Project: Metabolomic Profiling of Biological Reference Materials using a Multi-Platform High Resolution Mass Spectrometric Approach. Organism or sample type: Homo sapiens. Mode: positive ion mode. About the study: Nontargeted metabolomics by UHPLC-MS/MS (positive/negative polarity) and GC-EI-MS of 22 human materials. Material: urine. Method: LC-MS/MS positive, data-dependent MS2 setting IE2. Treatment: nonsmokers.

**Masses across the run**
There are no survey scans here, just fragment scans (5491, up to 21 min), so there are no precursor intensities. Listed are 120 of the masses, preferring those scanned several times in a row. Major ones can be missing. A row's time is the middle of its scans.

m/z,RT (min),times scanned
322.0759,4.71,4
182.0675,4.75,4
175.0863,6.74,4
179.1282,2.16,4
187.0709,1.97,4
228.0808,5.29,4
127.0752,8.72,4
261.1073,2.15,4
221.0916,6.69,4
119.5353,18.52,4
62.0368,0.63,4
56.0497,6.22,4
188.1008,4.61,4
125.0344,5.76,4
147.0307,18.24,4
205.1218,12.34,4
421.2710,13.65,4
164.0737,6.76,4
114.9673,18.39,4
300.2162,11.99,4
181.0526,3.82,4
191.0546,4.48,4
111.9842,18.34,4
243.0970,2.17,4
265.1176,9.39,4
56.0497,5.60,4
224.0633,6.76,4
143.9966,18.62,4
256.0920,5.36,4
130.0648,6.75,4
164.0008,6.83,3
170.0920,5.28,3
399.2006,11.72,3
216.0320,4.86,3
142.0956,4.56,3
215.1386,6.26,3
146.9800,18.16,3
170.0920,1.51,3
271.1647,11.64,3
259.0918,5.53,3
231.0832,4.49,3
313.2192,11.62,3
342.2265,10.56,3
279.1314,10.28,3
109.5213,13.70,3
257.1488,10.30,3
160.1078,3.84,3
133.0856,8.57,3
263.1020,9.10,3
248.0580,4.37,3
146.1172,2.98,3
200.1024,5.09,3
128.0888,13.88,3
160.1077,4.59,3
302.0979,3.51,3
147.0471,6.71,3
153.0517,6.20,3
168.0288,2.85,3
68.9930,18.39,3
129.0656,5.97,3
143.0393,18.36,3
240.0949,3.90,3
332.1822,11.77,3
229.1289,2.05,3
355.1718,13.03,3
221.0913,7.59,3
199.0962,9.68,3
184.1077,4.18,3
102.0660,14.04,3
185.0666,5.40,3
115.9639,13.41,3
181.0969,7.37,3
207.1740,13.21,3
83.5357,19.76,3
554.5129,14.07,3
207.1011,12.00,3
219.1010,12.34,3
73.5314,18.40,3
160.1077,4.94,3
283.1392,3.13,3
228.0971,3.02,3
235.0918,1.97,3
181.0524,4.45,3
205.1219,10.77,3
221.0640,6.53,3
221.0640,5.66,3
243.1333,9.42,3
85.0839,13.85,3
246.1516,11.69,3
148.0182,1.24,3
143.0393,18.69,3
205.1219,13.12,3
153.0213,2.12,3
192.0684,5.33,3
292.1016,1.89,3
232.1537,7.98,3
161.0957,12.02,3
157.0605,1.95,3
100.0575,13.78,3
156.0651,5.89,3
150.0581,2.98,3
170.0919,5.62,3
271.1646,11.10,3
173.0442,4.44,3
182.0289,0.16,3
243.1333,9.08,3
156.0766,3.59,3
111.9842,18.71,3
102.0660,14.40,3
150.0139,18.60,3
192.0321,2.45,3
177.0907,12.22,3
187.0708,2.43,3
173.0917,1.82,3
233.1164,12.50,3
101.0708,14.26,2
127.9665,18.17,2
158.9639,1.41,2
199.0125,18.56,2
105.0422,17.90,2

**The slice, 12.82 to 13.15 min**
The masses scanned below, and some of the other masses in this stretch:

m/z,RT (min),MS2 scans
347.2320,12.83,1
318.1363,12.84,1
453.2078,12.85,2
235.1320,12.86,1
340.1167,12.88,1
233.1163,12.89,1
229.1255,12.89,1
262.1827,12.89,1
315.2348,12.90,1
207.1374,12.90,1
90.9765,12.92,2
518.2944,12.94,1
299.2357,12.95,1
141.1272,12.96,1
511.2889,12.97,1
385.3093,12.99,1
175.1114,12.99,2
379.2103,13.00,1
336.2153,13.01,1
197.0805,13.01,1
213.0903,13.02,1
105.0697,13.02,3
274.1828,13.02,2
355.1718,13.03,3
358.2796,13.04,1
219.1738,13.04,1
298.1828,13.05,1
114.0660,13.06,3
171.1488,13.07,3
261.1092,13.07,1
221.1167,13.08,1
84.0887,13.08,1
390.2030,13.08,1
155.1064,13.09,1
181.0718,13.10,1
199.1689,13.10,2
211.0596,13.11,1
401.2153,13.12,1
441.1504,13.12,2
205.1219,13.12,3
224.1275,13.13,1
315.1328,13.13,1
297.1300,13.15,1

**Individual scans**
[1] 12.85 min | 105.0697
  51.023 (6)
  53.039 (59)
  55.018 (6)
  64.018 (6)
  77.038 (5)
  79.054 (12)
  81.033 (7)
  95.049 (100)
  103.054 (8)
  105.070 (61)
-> Composition C8H9+; not identified further.

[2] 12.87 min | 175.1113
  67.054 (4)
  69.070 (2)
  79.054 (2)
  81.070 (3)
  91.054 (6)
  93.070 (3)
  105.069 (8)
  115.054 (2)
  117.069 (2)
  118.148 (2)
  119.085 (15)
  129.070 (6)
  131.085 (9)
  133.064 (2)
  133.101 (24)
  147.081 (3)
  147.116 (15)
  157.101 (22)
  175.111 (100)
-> Composition C12H15O+; not identified further.
Peak assignments: 175.111 precursor; 157.101 C12H13+ loss of H2O; 147.116 C11H15+ loss of CO; 147.081 C10H11O+ loss of C2H4; 133.101 C10H13+ loss of C2H2O; 133.064 C9H9O+ loss of C3H6; 131.085 C10H11+ loss of C2H4O; 129.070 C10H9+ loss of C2H6O; 119.085 C9H11+ loss of C3H4O; 117.069 C9H9+ loss of C3H6O; 115.054 C9H7+ loss of C3H8O; 105.069 C8H9+ loss of C4H6O; 93.070 C7H9+ loss of C5H6O; 91.054 C7H7+ loss of C5H8O; 81.070 C6H9+ loss of C6H6O; 79.054 C6H7+ loss of C6H8O; 69.070 C5H9+ loss of C7H6O; 67.054 C5H7+ loss of C7H8O

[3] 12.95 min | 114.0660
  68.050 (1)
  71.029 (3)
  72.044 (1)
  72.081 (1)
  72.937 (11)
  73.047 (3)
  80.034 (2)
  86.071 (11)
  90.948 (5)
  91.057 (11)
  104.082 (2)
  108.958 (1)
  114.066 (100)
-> Tentative composition C4H8N3O+. This spectrum alone may not be enough to confirm it.

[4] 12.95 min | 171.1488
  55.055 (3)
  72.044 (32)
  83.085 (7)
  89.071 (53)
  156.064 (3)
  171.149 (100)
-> Ion C9H19N2O+, likely [M+H]+ of C9H18N2O; structure open.
Structure candidates for C9H18N2O [M+H]+, most likely first: 3-Cyclohexyl-1,1-dimethylurea, CN(C)C(=O)NC1CCCCC1 (0.28); other (0.72)
Peak assignments: 171.149 precursor; 89.071 C3H9N2O+ loss of C6H10; 83.085 C6H11+ loss of C3H8N2O; 72.044 C3H6NO+ loss of C6H13N; 55.055 C4H7+ loss of C5H12N2O

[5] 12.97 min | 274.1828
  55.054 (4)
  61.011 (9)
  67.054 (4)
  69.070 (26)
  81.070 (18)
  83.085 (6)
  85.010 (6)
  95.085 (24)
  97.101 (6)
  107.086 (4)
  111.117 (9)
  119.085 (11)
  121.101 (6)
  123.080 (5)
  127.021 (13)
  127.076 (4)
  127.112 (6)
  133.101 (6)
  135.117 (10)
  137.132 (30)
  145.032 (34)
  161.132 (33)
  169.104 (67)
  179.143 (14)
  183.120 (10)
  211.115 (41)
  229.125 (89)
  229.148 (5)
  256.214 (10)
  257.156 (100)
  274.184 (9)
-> Composition C14H28NO2S+; not identified further.
Peak assignments: 274.184 precursor; 257.156 C14H25O2S+ loss of NH3; 229.125 C12H21O2S+ loss of C2H7N; 211.115 C12H19OS+; 183.120 C11H19S+ loss of C3H9NO2; 179.143 C12H19O+; 169.104 C10H17S+ loss of C4H11NO2; 161.132 C12H17+; 145.032 C6H9O2S+ loss of C8H19N; 137.132 C10H17+ loss of C4H11NO2S; 135.117 C10H15+; 133.101 C10H13+; 127.112 C8H15O+ loss of C6H13NOS; 127.076 C7H11O2+ loss of C7H17NS; 127.021 C6H7OS+; 123.080 C8H11O+; 121.101 C9H13+; 119.085 C9H11+; 111.117 C8H15+ loss of C6H13NO2S; 107.086 C8H11+; 97.101 C7H13+ loss of C7H15NO2S; 95.085 C7H11+ loss of C7H17NO2S; 85.010 C4H5S+ loss of C10H23NO2; 83.085 C6H11+ loss of C8H17NO2S; 81.070 C6H9+ loss of C8H19NO2S; 69.070 C5H9+; 67.054 C5H7+; 61.011 C2H5S+; 55.054 C4H7+

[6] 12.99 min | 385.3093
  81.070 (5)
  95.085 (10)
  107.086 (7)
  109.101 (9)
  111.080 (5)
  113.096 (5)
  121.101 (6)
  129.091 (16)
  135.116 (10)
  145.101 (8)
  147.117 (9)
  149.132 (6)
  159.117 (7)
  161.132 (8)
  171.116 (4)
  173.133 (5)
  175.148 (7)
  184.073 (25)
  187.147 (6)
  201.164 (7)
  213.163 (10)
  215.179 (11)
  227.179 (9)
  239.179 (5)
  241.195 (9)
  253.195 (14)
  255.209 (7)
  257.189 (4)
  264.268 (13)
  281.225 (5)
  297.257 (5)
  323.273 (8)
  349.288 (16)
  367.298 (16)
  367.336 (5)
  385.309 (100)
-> Precursor loses H2O to 367.298, 2 H2O to 349.288. Fragments with one fitting formula: 173.133 C13H17+, 171.116 C13H15+, 161.132 C12H17+, 159.117 C12H15+, 149.132 C11H17+, 147.117 C11H15+, 145.101 C11H13+, 135.116 C10H15+, 129.091 C7H13O2+, 121.101 C9H13+, 113.096 C7H13O+, 111.080 C7H11O+, 109.101 C8H13+, 107.086 C8H11+, 95.085 C7H11+, 81.070 C6H9+.

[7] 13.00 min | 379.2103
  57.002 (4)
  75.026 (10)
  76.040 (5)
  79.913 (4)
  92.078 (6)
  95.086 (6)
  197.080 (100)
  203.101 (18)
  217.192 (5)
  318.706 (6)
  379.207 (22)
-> Tentative composition C21H31O6+. Possibly formed in the source.
Peak assignments: 379.207 precursor; 197.080 C10H13O4+ loss of C11H18O2; 95.086 C7H11+

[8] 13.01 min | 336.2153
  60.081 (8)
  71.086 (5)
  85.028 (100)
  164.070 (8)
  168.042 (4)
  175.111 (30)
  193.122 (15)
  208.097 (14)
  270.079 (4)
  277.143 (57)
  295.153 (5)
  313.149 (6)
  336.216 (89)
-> Tentative composition C19H30NO4+.
Structure candidates for C19H29NO4 [M+H]+, most likely first: CCCCCc1ccc(C(=O)OC(CC(=O)[O-])C[N+](C)(C)C)cc1 (in silico) (0.15); other (0.85)
Peak assignments: 336.216 precursor; 277.143 C16H21O4+ loss of C3H9N; 208.097 C11H14NO3+ loss of C8H16O; 193.122 C12H17O2+ loss of C7H13NO2; 175.111 C12H15O+ loss of C7H15NO3; 164.070 C9H10NO2+ loss of C10H20O2; 85.028 C4H5O2+; 71.086 C5H11+; 60.081 C3H10N+

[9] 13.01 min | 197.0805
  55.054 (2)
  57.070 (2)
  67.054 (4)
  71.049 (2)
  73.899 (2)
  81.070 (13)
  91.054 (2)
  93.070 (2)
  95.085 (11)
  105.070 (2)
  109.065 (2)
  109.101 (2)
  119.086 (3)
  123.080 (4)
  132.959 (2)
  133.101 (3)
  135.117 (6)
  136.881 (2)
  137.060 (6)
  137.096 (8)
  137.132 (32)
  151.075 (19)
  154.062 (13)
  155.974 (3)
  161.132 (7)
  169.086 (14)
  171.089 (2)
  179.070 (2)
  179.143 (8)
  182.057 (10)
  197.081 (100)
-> Ion C10H13O4+, likely [M+H]+ of C10H12O4; structure open.
Peak assignments: 197.081 precursor; 182.057 C9H10O4+•; 179.070 C10H11O3+ loss of H2O; 169.086 C9H13O3+ loss of CO; 154.062 C8H10O3+•; 151.075 C9H11O2+ loss of CH2O2; 137.060 C8H9O2+ loss of C2H4O2; 123.080 C8H11O+ loss of C2H2O3; 119.086 C9H11+ loss of CH2O4; 109.101 C8H13+ loss of C2O4; 109.065 C7H9O+ loss of C3H4O3; 105.070 C8H9+ loss of C2H4O4; 95.085 C7H11+ loss of C3H2O4; 93.070 C7H9+ loss of C3H4O4; 91.054 C7H7+ loss of C3H6O4; 81.070 C6H9+ loss of C4H4O4; 71.049 C4H7O+ loss of C6H6O3; 67.054 C5H7+ loss of C5H6O4; 57.070 C4H9+ loss of C6H4O4; 55.054 C4H7+ loss of C6H6O4

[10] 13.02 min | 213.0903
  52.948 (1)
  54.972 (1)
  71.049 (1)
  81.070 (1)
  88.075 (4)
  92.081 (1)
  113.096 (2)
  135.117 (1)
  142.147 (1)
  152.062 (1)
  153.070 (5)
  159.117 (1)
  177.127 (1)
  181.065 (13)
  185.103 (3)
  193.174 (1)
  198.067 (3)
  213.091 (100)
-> Composition C14H13O2+; not identified further.
Peak assignments: 213.091 precursor; 198.067 C13H10O2+•; 181.065 C13H9O+ loss of CH4O; 153.070 C12H9+ loss of C2H4O2; 81.070 C6H9+ loss of C8H4O2; 71.049 C4H7O+ loss of C10H6O

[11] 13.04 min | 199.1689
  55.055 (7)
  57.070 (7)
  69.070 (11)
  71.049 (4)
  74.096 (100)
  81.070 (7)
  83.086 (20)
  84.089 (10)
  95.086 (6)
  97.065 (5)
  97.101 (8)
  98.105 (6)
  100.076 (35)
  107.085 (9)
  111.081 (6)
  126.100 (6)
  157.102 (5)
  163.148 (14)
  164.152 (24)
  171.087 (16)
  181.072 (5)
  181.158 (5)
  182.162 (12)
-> Precursor loses 2 H2O to 163.148. Fragments with one fitting formula: 111.081 C7H11O+, 97.101 C7H13+, 97.065 C6H9O+, 95.086 C7H11+, 83.086 C6H11+, 81.070 C6H9+, 69.070 C5H9+, 57.070 C4H9+, 55.055 C4H7+.

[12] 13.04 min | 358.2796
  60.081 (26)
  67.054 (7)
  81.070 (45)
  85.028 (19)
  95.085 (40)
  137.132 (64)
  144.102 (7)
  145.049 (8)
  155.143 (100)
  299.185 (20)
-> Fragments with one fitting formula: 155.143 C10H19O+, 145.049 C6H9O4+, 144.102 C7H14NO2+, 137.132 C10H17+, 95.085 C7H11+, 85.028 C4H5O2+, 81.070 C6H9+, 67.054 C5H7+, 60.081 C3H10N+. Possible markers: 85.028 (the acylcarnitine marker).

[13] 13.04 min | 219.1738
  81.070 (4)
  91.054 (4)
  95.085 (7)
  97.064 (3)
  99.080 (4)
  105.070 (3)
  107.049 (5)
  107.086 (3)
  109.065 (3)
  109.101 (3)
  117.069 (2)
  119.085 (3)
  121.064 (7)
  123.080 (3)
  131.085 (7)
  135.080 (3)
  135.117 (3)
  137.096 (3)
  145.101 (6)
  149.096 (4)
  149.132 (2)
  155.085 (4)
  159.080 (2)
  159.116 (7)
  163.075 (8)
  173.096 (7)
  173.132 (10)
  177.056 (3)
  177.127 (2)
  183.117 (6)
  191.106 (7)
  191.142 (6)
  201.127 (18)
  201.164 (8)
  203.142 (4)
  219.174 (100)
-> Composition C15H23O+; not identified further.
Structure candidates for C15H22O [M+H]+, most likely first: Nootkatone, C=C(C)C1CCC2=CC(=O)CC(C)C2(C)C1 (0.07); Rotundone, C=C(C)C1CCC(C)C2=C(C1)C(C)CC2=O (0.03); other (0.90)
Peak assignments: 219.174 precursor; 203.142 C14H19O+ loss of CH4; 201.164 C15H21+ loss of H2O; 191.142 C13H19O+ loss of C2H4; 177.127 C12H17O+ loss of C3H6; 173.132 C13H17+ loss of C2H6O; 159.116 C12H15+ loss of C3H8O; 149.132 C11H17+ loss of C4H6O; 149.096 C10H13O+ loss of C5H10; 145.101 C11H13+ loss of C4H10O; 137.096 C9H13O+ loss of C6H10; 135.117 C10H15+ loss of C5H8O; 135.080 C9H11O+ loss of C6H12; 131.085 C10H11+ loss of C5H12O; 123.080 C8H11O+ loss of C7H12; 121.064 C8H9O+ loss of C7H14; 119.085 C9H11+ loss of C6H12O; 117.069 C9H9+ loss of C6H14O; 109.101 C8H13+ loss of C7H10O; 109.065 C7H9O+ loss of C8H14; 107.086 C8H11+ loss of C7H12O; 107.049 C7H7O+ loss of C8H16; 105.070 C8H9+ loss of C7H14O; 99.080 C6H11O+ loss of C9H12; 97.064 C6H9O+ loss of C9H14; 95.085 C7H11+ loss of C8H12O; 91.054 C7H7+ loss of C8H16O; 81.070 C6H9+ loss of C9H14O

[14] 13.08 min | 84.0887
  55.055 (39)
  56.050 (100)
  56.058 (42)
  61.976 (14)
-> Composition C6H11+; not identified further. What was isolated is the M+1 isotope of that ion.

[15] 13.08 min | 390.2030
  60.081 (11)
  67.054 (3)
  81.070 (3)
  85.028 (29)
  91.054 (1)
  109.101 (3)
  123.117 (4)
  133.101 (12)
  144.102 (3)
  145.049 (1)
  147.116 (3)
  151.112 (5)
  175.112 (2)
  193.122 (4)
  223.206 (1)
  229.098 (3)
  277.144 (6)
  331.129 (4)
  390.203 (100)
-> Precursor loses C3H9N to 331.129. Fragments with one fitting formula: 151.112 C10H15O+, 147.116 C11H15+, 144.102 C7H14NO2+, 133.101 C10H13+, 123.117 C9H15+, 109.101 C8H13+, 85.028 C4H5O2+, 81.070 C6H9+, 67.054 C5H7+, 60.081 C3H10N+. Possible markers: 85.028 (the acylcarnitine marker). Candidate ion formulas, none certain: C18H33NO6P+ 0.22.

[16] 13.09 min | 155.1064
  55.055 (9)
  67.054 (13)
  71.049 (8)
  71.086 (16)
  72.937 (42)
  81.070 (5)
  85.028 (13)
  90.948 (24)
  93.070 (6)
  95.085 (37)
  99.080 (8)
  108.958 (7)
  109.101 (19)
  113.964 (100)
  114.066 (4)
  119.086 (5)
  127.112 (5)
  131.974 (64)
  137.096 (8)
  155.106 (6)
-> Ion C9H15O2+, likely [M+H]+ of C9H14O2; structure open. Much of the strong signal is not assigned to this ion.

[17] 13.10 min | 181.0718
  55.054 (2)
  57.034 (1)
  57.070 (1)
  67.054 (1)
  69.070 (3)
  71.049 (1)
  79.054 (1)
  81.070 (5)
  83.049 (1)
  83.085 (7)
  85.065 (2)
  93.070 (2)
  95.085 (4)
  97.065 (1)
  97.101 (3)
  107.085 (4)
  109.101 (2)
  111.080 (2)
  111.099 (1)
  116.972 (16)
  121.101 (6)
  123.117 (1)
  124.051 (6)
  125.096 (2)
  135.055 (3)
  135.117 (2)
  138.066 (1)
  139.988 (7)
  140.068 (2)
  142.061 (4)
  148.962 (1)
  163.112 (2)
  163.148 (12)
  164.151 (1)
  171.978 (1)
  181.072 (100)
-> Tentative composition C7H9N4O2+. This spectrum alone may not be enough to confirm it.

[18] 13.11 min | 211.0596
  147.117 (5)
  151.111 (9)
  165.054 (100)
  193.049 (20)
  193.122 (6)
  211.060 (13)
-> Ion C10H11O5+, likely [M+H]+ of C10H10O5; structure open.
Peak assignments: 211.060 precursor; 193.049 C10H9O4+ loss of H2O; 165.054 C9H9O3+ loss of CH2O2

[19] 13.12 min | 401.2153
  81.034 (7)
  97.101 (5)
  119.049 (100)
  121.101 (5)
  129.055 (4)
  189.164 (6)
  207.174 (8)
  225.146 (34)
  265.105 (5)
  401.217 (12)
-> Fragments with one fitting formula: 121.101 C9H13+, 81.034 C5H5O+.

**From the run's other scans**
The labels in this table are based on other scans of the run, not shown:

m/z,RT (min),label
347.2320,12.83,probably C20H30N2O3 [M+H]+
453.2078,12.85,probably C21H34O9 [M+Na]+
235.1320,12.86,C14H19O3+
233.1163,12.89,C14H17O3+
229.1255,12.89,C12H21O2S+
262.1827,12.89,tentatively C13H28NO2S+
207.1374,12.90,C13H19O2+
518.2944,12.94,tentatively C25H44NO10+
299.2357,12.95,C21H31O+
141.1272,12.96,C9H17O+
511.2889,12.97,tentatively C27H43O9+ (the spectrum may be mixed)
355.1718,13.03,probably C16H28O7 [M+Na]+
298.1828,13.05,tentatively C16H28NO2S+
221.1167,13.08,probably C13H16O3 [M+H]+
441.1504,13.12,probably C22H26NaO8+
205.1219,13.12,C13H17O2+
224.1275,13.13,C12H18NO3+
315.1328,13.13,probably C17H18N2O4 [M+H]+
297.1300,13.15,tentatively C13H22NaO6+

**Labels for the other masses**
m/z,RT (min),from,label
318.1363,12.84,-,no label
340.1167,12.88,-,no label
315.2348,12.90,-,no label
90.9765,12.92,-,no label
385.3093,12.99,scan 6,no label
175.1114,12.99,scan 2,C12H15O+
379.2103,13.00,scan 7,tentatively C21H31O6+
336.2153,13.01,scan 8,tentatively C19H30NO4+
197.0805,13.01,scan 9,probably C10H12O4 [M+H]+
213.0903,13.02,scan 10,C14H13O2+
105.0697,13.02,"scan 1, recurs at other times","probably C8H9+ (perhaps background, or a peak's tail)"
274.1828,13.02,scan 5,C14H28NO2S+
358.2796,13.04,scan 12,no label
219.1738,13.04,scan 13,C15H23O+
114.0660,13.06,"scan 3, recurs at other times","tentatively C4H8N3O+ (perhaps background, or a peak's tail)"
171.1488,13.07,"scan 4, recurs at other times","probably C9H18N2O [M+H]+ (perhaps background, or a peak's tail)"
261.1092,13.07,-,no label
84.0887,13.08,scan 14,perhaps an isotope peak of C6H11+
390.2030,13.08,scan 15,no label
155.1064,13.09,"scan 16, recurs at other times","probably C9H14O2 [M+H]+ (the spectrum may be mixed) (perhaps background, or a peak's tail)"
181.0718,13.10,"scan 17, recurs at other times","tentatively C7H9N4O2+ (perhaps background, or a peak's tail)"
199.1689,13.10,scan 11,no label
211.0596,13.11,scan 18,probably C10H10O5 [M+H]+
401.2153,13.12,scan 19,no label